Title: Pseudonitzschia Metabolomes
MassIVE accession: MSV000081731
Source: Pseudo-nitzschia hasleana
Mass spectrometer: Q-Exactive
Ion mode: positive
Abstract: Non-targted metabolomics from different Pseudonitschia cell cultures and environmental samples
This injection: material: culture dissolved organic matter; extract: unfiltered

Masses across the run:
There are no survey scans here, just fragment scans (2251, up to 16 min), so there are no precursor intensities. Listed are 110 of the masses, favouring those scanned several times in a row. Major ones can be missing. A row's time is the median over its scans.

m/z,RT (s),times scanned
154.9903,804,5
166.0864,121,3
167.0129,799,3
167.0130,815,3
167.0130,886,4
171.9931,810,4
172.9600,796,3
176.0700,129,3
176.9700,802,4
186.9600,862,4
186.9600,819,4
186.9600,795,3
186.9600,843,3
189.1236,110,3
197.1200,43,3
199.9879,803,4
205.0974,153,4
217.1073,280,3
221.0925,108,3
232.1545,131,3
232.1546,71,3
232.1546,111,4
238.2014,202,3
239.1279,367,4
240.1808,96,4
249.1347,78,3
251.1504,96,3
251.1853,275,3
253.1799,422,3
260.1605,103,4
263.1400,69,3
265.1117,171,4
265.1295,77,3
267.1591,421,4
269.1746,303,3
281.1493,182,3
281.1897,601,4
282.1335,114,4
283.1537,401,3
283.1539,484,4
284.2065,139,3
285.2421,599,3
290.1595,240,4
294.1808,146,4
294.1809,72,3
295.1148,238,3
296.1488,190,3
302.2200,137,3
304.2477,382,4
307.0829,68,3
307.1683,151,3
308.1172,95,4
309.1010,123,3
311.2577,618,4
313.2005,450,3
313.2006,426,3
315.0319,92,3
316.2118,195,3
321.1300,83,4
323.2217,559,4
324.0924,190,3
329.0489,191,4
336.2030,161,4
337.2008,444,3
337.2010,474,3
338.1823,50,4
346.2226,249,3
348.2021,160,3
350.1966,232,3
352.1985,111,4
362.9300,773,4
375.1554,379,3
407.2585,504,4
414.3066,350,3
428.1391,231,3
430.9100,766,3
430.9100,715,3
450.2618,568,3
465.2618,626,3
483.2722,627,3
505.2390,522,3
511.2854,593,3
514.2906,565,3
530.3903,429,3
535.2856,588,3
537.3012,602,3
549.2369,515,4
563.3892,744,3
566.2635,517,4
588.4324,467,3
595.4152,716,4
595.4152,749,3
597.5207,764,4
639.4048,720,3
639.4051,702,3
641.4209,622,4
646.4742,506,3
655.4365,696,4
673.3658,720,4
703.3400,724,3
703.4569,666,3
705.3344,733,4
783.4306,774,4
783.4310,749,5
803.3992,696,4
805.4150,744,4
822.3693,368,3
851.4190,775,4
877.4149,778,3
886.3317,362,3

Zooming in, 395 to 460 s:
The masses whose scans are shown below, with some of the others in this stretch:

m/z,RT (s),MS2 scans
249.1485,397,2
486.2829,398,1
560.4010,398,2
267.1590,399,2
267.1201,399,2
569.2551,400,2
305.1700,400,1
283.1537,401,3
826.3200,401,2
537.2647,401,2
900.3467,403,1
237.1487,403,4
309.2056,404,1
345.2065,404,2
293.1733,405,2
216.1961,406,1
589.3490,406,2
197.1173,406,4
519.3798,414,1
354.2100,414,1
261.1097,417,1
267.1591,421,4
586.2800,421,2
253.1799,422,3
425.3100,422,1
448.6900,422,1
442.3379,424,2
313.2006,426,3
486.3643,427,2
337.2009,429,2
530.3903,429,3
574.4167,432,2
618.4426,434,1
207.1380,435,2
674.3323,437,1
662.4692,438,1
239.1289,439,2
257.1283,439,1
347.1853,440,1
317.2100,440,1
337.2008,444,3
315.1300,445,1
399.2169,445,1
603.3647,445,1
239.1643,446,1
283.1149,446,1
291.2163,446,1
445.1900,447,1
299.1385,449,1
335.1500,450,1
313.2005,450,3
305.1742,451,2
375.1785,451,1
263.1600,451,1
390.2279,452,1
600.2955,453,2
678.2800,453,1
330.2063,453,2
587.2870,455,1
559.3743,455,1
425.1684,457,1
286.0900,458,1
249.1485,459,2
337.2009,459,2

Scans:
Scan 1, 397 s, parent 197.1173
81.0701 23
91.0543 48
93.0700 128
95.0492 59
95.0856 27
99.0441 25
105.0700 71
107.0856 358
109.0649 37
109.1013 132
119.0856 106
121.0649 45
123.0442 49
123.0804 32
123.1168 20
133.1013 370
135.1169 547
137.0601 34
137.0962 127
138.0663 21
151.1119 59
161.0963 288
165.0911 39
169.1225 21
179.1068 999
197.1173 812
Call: Putatively Loliolide (C11H16O3, [M+H]+): CC1(C)CC(O)CC2(C)OC(=O)C=C12. Belongs to Benzofurans.
Annotated peaks:
- 81.0701 C6H9+
- 91.0543 C7H7+
- 93.0700 C7H9+
- 95.0492 C6H7O+
- 95.0856 C7H11+
- 99.0441 C5H7O2+
- 105.0700 C8H9+
- 107.0856 C8H11+
- 109.0649 C7H9O+
- 109.1013 C8H13+
- 119.0856 C9H11+
- 121.0649 C8H9O+
- 123.0442 C7H7O2+
- 123.0804 C8H11O+
- 123.1168 C9H15+
- 133.1013 C10H13+
- 135.1169 C10H15+
- 137.0601 C8H9O2+
- 137.0962 C9H13O+
- 151.1119 C10H15O+
- 161.0963 C11H13O+
- 169.1225 C10H17O2+
- 179.1068 C11H15O2+
- 197.1173 precursor

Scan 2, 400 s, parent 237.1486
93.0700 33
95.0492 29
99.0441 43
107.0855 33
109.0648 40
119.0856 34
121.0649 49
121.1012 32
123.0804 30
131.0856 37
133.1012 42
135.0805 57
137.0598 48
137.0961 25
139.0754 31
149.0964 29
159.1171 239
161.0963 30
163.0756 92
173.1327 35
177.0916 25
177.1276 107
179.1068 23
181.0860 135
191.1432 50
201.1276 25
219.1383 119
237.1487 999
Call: C14H21O3+; most likely C14H20O3 as [M+H]+. No structure assigned.
Annotated peaks:
- 93.0700 C7H9+
- 95.0492 C6H7O+
- 99.0441 C5H7O2+
- 107.0855 C8H11+
- 109.0648 C7H9O+
- 119.0856 C9H11+
- 121.0649 C8H9O+
- 121.1012 C9H13+
- 123.0804 C8H11O+
- 131.0856 C10H11+
- 133.1012 C10H13+
- 135.0805 C9H11O+
- 137.0598 C8H9O2+
- 137.0961 C9H13O+
- 139.0754 C8H11O2+
- 149.0964 C10H13O+
- 159.1171 C12H15+
- 161.0963 C11H13O+
- 163.0756 C10H11O2+
- 173.1327 C13H17+
- 177.0916 C11H13O2+
- 177.1276 C12H17O+
- 179.1068 C11H15O2+
- 181.0860 C10H13O3+
- 191.1432 C13H19O+
- 201.1276 C14H17O+
- 219.1383 C14H19O2+
- 237.1487 precursor

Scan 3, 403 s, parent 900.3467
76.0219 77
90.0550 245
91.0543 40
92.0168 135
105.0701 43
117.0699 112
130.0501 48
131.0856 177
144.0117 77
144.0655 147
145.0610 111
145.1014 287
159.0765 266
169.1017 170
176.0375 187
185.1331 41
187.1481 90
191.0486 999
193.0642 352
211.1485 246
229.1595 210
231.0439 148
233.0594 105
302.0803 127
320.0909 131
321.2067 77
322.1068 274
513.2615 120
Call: Fragments with one fitting formula: 169.1017 C13H13+, 159.0765 C6H11N2O3+, 145.1014 C11H13+, 145.0610 C5H9N2O3+, 144.0655 C6H10NO3+, 131.0856 C10H11+, 117.0699 C9H9+, 90.0550 C3H8NO2+.

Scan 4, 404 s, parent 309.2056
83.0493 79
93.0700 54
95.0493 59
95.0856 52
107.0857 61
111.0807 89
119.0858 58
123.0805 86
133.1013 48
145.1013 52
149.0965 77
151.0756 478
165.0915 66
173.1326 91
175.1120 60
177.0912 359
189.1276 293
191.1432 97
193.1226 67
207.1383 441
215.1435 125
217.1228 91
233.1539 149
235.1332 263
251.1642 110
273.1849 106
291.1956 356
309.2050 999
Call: Ion formula probably C18H29O4+. This ion alone may not settle the call.
Annotated peaks:
- 83.0493 C5H7O+
- 93.0700 C7H9+
- 95.0493 C6H7O+
- 95.0856 C7H11+
- 107.0857 C8H11+
- 111.0807 C7H11O+
- 119.0858 C9H11+
- 123.0805 C8H11O+
- 133.1013 C10H13+
- 145.1013 C11H13+
- 149.0965 C10H13O+
- 151.0756 C9H11O2+
- 165.0915 C10H13O2+
- 173.1326 C13H17+
- 175.1120 C12H15O+
- 177.0912 C11H13O2+
- 189.1276 C13H17O+
- 191.1432 C13H19O+
- 193.1226 C12H17O2+
- 207.1383 C13H19O2+
- 215.1435 C15H19O+
- 233.1539 C15H21O2+
- 235.1332 C14H19O3+
- 251.1642 C15H23O3+
- 273.1849 C18H25O2+
- 291.1956 C18H27O3+
- 309.2050 precursor

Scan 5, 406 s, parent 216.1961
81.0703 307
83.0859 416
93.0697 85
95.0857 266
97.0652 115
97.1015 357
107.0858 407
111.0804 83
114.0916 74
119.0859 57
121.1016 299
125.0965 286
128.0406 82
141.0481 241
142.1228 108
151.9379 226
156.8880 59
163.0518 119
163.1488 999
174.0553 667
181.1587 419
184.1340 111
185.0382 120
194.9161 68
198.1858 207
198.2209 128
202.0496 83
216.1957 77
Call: C12H26NO2+; most likely C12H25NO2 as [M+H]+. No structure assigned.
Chance of each structure for C12H25NO2 [M+H]+:
- 12-hydroxydodecanamide, NC(=O)CCCCCCCCCCCO, p=16%
- 12-Aminododecanoic acid, NCCCCCCCCCCCC(=O)O, p=4%
- other, p=80%
Annotated peaks:
- 81.0703 C6H9+
- 83.0859 C6H11+
- 93.0697 C7H9+
- 95.0857 C7H11+
- 97.0652 C6H9O+
- 97.1015 C7H13+
- 107.0858 C8H11+
- 111.0804 C7H11O+
- 114.0916 C6H12NO+
- 121.1016 C9H13+
- 142.1228 C8H16NO+
- 163.1488 C12H19+
- 181.1587 C12H21O+
- 198.1858 C12H24NO+
- 216.1957 precursor

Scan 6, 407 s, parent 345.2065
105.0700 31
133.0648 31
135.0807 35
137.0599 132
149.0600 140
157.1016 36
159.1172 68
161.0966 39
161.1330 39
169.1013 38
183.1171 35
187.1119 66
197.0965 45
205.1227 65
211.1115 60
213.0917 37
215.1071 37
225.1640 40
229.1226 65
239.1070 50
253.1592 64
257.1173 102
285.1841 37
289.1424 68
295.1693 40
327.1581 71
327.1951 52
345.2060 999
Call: Composition C21H29O4+; not identified further.
Annotated peaks:
- 105.0700 C8H9+
- 133.0648 C9H9O+
- 135.0807 C9H11O+
- 137.0599 C8H9O2+
- 149.0600 C9H9O2+
- 157.1016 C12H13+
- 159.1172 C12H15+
- 161.0966 C11H13O+
- 161.1330 C12H17+
- 169.1013 C13H13+
- 183.1171 C14H15+
- 187.1119 C13H15O+
- 197.0965 C14H13O+
- 205.1227 C13H17O2+
- 211.1115 C15H15O+
- 213.0917 C14H13O2+
- 215.1071 C14H15O2+
- 225.1640 C17H21+
- 229.1226 C15H17O2+
- 253.1592 C18H21O+
- 257.1173 C16H17O3+
- 295.1693 C20H23O2+
- 327.1951 C21H27O3+
- 345.2060 precursor

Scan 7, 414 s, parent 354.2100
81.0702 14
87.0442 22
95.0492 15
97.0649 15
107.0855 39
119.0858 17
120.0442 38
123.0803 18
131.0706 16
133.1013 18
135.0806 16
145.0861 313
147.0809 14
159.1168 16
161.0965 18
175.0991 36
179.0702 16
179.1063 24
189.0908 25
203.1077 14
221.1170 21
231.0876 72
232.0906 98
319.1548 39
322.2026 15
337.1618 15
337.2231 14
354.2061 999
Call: Fragments with one fitting formula: 159.1168 C12H15+, 145.0861 C7H13O3+, 135.0806 C9H11O+, 133.1013 C10H13+, 131.0706 C6H11O3+, 123.0803 C8H11O+, 119.0858 C9H11+, 107.0855 C8H11+, 87.0442 C4H7O2+.

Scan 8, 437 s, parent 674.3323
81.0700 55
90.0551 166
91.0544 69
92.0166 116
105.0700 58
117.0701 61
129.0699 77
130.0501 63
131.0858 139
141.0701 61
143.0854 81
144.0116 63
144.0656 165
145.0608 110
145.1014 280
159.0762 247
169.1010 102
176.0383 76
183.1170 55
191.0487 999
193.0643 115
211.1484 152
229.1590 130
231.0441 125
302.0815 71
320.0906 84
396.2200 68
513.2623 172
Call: Fragments with one fitting formula: 169.1010 C13H13+, 159.0762 C6H11N2O3+, 145.1014 C11H13+, 145.0608 C5H9N2O3+, 144.0656 C6H10NO3+, 143.0854 C11H11+, 141.0701 C11H9+, 131.0858 C10H11+, 130.0501 C5H8NO3+, 129.0699 C10H9+, 117.0701 C9H9+, 105.0700 C8H9+, 91.0544 C7H7+, 90.0551 C3H8NO2+, 81.0700 C6H9+.

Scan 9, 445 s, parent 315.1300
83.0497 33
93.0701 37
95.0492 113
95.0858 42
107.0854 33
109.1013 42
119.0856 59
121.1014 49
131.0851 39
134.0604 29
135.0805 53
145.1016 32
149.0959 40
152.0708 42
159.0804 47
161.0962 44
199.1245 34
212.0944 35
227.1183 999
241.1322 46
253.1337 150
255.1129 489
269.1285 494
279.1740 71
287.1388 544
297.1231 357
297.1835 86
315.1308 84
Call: Fragments with one fitting formula: 135.0805 C9H11O+, 119.0856 C9H11+, 95.0492 C6H7O+.

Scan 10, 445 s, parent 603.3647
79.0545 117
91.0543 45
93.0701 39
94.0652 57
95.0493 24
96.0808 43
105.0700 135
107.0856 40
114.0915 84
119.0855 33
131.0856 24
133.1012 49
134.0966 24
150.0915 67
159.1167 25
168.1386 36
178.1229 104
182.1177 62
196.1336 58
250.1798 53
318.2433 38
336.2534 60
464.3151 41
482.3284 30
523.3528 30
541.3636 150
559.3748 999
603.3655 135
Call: Ion formula probably C33H51N2O8+. This ion alone may not settle the call.
Annotated peaks:
- 79.0545 C6H7+
- 91.0543 C7H7+
- 94.0652 C6H8N+
- 96.0808 C6H10N+
- 105.0700 C8H9+
- 114.0915 C6H12NO+
- 133.1012 C10H13+
- 150.0915 C9H12NO+
- 178.1229 C11H16NO+
- 182.1177 C10H16NO2+
- 196.1336 C11H18NO2+
- 250.1798 C15H24NO2+
- 336.2534 C20H34NO3+
- 464.3151 C30H42NO3+
- 541.3636 C32H49N2O5+
- 559.3748 C32H51N2O6+
- 603.3655 precursor

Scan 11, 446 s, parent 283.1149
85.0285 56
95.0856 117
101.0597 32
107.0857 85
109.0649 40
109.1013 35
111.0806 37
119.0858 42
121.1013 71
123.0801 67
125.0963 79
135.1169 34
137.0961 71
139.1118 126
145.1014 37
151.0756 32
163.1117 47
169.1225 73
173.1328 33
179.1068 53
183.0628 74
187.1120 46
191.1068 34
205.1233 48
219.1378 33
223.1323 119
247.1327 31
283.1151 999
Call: Fragments with one fitting formula: 169.1225 C10H17O2+, 145.1014 C11H13+, 139.1118 C9H15O+, 137.0961 C9H13O+, 125.0963 C8H13O+, 121.1013 C9H13+, 119.0858 C9H11+, 111.0806 C7H11O+, 109.1013 C8H13+, 109.0649 C7H9O+, 107.0857 C8H11+, 101.0597 C5H9O2+, 95.0856 C7H11+, 85.0285 C4H5O2+.

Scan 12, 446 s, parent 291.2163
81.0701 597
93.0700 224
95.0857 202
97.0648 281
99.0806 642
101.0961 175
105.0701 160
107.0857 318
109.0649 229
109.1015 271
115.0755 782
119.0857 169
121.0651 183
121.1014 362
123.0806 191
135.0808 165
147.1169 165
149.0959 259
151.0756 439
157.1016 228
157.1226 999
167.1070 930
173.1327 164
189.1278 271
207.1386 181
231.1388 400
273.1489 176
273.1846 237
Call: C15H31O5+; most likely C15H30O5 as [M+H]+. No structure assigned. A better scan would help confirm this.
Chance of each structure for C15H30O5 [M+H]+:
- C=CCOCC(C)OCC(C)OCC(C)OCC(C)O, p=26%
- C=CCOCC(CC)(CO)COCC(CC)(CO)CO, p=19%
- other, p=55%
Annotated peaks:
- 81.0701 C6H9+
- 93.0700 C7H9+
- 95.0857 C7H11+
- 97.0648 C6H9O+
- 99.0806 C6H11O+
- 101.0961 C6H13O+
- 105.0701 C8H9+
- 107.0857 C8H11+
- 109.0649 C7H9O+
- 109.1015 C8H13+
- 115.0755 C6H11O2+
- 119.0857 C9H11+
- 121.0651 C8H9O+
- 121.1014 C9H13+
- 123.0806 C8H11O+
- 135.0808 C9H11O+
- 147.1169 C11H15+
- 149.0959 C10H13O+
- 151.0756 C9H11O2+
- 157.1016 C12H13+
- 157.1226 C9H17O2+
- 173.1327 C13H17+
- 189.1278 C13H17O+
- 207.1386 C13H19O2+

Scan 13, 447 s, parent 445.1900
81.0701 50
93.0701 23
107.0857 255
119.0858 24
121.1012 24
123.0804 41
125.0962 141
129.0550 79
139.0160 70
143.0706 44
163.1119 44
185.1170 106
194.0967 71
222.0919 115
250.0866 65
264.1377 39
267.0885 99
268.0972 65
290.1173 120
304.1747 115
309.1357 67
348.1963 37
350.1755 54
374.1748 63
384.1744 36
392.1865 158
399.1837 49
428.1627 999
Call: Precursor loses NH3 to 428.1627. Fragments with one fitting formula: 129.0550 C6H9O3+, 125.0962 C8H13O+, 107.0857 C8H11+, 81.0701 C6H9+. Ranked ion formulas (unconfirmed): C23H30N2O5P+ 0.30.

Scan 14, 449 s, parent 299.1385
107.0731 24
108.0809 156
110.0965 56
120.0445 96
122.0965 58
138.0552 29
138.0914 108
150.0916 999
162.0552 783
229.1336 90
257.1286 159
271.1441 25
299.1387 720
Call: Composition C17H19N2O3+; not identified further. A better scan would help confirm this.
Annotated peaks:
- 108.0809 C7H10N+
- 110.0965 C7H12N+
- 120.0445 C7H6NO+
- 122.0965 C8H12N+
- 138.0914 C8H12NO+
- 150.0916 C9H12NO+
- 162.0552 C9H8NO2+
- 229.1336 C14H17N2O+
- 257.1286 C15H17N2O2+
- 299.1387 precursor

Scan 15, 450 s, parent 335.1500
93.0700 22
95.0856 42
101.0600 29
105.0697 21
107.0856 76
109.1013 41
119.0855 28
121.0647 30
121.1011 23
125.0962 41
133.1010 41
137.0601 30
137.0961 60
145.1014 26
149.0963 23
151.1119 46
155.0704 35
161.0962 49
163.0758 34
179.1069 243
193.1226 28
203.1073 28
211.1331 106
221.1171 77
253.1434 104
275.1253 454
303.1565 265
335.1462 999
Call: Fragments with one fitting formula: 155.0704 C8H11O3+, 151.1119 C10H15O+, 149.0963 C10H13O+, 145.1014 C11H13+, 137.0961 C9H13O+, 137.0601 C8H9O2+, 133.1010 C10H13+, 125.0962 C8H13O+, 121.0647 C8H9O+, 119.0855 C9H11+, 109.1013 C8H13+, 107.0856 C8H11+, 101.0600 C5H9O2+, 95.0856 C7H11+.

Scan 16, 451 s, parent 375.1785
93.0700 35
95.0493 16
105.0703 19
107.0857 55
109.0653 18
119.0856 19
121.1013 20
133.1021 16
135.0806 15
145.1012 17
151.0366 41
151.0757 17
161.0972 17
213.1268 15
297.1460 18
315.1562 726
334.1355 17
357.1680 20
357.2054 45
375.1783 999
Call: C19H28NaO6+; most likely C19H28O6 as [M+Na]+. No structure assigned.
Annotated peaks:
- 93.0700 C7H9+
- 107.0857 C8H11+
- 151.0366 C6H8NaO3+
- 315.1562 C17H24NaO4+
- 375.1783 precursor

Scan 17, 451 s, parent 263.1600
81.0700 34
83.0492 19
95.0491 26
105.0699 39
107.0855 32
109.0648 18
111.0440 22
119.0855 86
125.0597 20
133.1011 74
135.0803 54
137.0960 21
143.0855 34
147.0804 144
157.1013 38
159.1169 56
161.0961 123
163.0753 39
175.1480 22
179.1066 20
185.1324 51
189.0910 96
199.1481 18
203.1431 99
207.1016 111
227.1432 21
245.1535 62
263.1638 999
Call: Fragments with one fitting formula: 137.0960 C9H13O+, 125.0597 C7H9O2+, 111.0440 C6H7O2+, 109.0648 C7H9O+, 107.0855 C8H11+, 95.0491 C6H7O+, 83.0492 C5H7O+, 81.0700 C6H9+.

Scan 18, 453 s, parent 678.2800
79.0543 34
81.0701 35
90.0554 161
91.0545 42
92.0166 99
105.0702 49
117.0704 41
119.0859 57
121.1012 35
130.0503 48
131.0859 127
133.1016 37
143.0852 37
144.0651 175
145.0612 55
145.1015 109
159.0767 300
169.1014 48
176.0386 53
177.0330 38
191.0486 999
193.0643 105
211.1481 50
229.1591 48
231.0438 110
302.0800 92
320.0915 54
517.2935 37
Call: Fragments with one fitting formula: 159.0767 C6H11N2O3+, 145.1015 C11H13+, 145.0612 C5H9N2O3+, 144.0651 C6H10NO3+, 131.0859 C10H11+, 119.0859 C9H11+, 90.0554 C3H8NO2+.

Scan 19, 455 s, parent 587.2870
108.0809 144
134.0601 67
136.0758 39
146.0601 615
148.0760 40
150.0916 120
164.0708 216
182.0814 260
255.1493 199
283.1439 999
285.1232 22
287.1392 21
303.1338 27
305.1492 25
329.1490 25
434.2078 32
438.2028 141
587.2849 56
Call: C33H39N4O6+; most likely C33H38N4O6 as [M+H]+. No structure assigned. Likely class: Tetrapyrroles and derivatives.
Chance of each structure for C33H38N4O6 [M+H]+:
- C=CC1=C(C)C(Cc2[nH]c(C3CC(=O)c4c3[nH]c(Cc3[nH]c(C=O)c(C)c3CCO)c4C)c(CCC(=O)O)c2C)NC1=O, p=12%
- other, p=88%
Annotated peaks:
- 108.0809 C7H10N+
- 134.0601 C8H8NO+
- 146.0601 C9H8NO+
- 148.0760 C9H10NO+
- 150.0916 C9H12NO+
- 164.0708 C9H10NO2+
- 182.0814 C9H12NO3+
- 255.1493 C16H19N2O+
- 283.1439 C17H19N2O2+
- 438.2028 C24H28N3O5+
- 587.2849 precursor

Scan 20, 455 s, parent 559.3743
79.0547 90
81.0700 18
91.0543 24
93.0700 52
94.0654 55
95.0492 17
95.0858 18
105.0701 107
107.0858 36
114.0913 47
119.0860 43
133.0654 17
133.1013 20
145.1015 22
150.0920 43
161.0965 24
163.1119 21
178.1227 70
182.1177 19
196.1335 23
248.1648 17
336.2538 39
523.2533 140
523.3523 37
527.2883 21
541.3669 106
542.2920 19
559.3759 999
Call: Ion formula probably C32H51N2O6+. Likely class: Steroids and steroid derivatives. A better scan would help confirm this.
Annotated peaks:
- 79.0547 C6H7+
- 81.0700 C6H9+
- 91.0543 C7H7+
- 93.0700 C7H9+
- 94.0654 C6H8N+
- 95.0492 C6H7O+
- 95.0858 C7H11+
- 105.0701 C8H9+
- 107.0858 C8H11+
- 114.0913 C6H12NO+
- 119.0860 C9H11+
- 133.0654 C9H9O+
- 133.1013 C10H13+
- 145.1015 C11H13+
- 150.0920 C9H12NO+
- 161.0965 C11H13O+
- 163.1119 C11H15O+
- 178.1227 C11H16NO+
- 182.1177 C10H16NO2+
- 196.1335 C11H18NO2+
- 248.1648 C15H22NO2+
- 336.2538 C20H34NO3+
- 523.3523 C32H47N2O4+
- 559.3759 precursor

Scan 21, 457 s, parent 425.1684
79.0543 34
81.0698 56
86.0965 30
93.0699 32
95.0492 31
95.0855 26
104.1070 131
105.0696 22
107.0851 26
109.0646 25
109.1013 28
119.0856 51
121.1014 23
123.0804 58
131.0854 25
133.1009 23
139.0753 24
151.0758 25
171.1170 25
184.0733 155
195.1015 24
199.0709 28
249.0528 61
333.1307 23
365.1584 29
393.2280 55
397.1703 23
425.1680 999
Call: Fragments with one fitting formula: 171.1170 C13H15+, 151.0758 C9H11O2+, 133.1009 C10H13+, 131.0854 C10H11+, 123.0804 C8H11O+, 121.1014 C9H13+, 119.0856 C9H11+, 109.1013 C8H13+, 109.0646 C7H9O+, 107.0851 C8H11+, 105.0696 C8H9+, 104.1070 C5H14NO+, 95.0855 C7H11+, 95.0492 C6H7O+, 93.0699 C7H9+, 86.0965 C5H12N+, 81.0698 C6H9+, 79.0543 C6H7+. Ranked ion formulas (unconfirmed): C21H26N2NaO6+ 0.18.

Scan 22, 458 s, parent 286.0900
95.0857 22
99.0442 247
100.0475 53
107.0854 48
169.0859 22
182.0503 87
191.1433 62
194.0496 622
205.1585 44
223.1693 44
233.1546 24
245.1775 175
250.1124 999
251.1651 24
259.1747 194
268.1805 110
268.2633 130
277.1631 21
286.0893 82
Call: Precursor loses HCl to 250.1124. Fragments with one fitting formula: 99.0442 C5H7O2+.

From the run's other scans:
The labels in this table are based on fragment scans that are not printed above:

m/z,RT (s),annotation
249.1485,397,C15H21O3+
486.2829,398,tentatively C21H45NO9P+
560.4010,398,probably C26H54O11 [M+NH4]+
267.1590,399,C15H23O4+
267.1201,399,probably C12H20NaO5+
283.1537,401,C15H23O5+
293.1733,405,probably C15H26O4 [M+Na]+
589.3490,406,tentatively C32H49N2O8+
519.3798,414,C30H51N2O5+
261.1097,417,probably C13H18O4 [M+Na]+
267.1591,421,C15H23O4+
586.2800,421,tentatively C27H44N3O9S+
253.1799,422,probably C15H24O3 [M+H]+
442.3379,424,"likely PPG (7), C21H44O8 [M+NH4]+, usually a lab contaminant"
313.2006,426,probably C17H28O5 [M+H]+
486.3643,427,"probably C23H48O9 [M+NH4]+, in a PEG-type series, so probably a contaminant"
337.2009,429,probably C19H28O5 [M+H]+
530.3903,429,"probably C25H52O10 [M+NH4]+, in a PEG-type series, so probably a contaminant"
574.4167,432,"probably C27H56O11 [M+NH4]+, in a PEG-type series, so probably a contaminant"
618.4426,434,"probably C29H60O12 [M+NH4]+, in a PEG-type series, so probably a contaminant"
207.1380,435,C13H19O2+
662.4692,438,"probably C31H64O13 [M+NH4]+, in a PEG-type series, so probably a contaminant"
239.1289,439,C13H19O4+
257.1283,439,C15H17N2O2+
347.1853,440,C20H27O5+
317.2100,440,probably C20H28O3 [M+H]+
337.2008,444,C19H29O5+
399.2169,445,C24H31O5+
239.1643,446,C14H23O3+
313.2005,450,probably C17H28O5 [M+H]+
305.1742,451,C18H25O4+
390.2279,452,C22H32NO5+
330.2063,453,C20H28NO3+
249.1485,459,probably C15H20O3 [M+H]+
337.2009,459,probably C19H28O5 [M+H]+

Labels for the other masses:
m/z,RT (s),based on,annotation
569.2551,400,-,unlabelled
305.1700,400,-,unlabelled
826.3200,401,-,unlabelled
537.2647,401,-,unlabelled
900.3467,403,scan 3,unlabelled
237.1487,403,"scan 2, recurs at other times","probably C14H20O3 [M+H]+ (perhaps background, or a peak's tail)"
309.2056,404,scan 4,tentatively C18H29O4+
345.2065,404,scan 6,C21H29O4+
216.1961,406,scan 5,probably C12H25NO2 [M+H]+
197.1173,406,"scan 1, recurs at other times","putatively Loliolide, C11H16O3 [M+H]+ (perhaps background, or a peak's tail)"
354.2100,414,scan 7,unlabelled
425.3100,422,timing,"probably [M+H]+ of the molecule that gives 442.3379 (likely PPG (7)), usually a lab contaminant"
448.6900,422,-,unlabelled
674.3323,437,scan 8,unlabelled
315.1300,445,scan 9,unlabelled
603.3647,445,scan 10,tentatively C33H51N2O8+
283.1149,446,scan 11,unlabelled
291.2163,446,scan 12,probably C15H30O5 [M+H]+
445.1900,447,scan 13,unlabelled
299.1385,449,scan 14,probably C17H19N2O3+
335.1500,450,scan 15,unlabelled
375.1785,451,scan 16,probably C19H28O6 [M+Na]+
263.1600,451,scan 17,unlabelled
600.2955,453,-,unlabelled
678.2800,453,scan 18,unlabelled
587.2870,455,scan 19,probably C33H38N4O6 [M+H]+
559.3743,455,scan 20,tentatively C32H51N2O6+
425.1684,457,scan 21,unlabelled
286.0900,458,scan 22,unlabelled

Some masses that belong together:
- At 424 s, 2 masses probably come from one molecule, likely PPG (7) (C21H44O8), usually a lab contaminant: 442.3379 [M+NH4]+ and 425.3100 [M+H]+.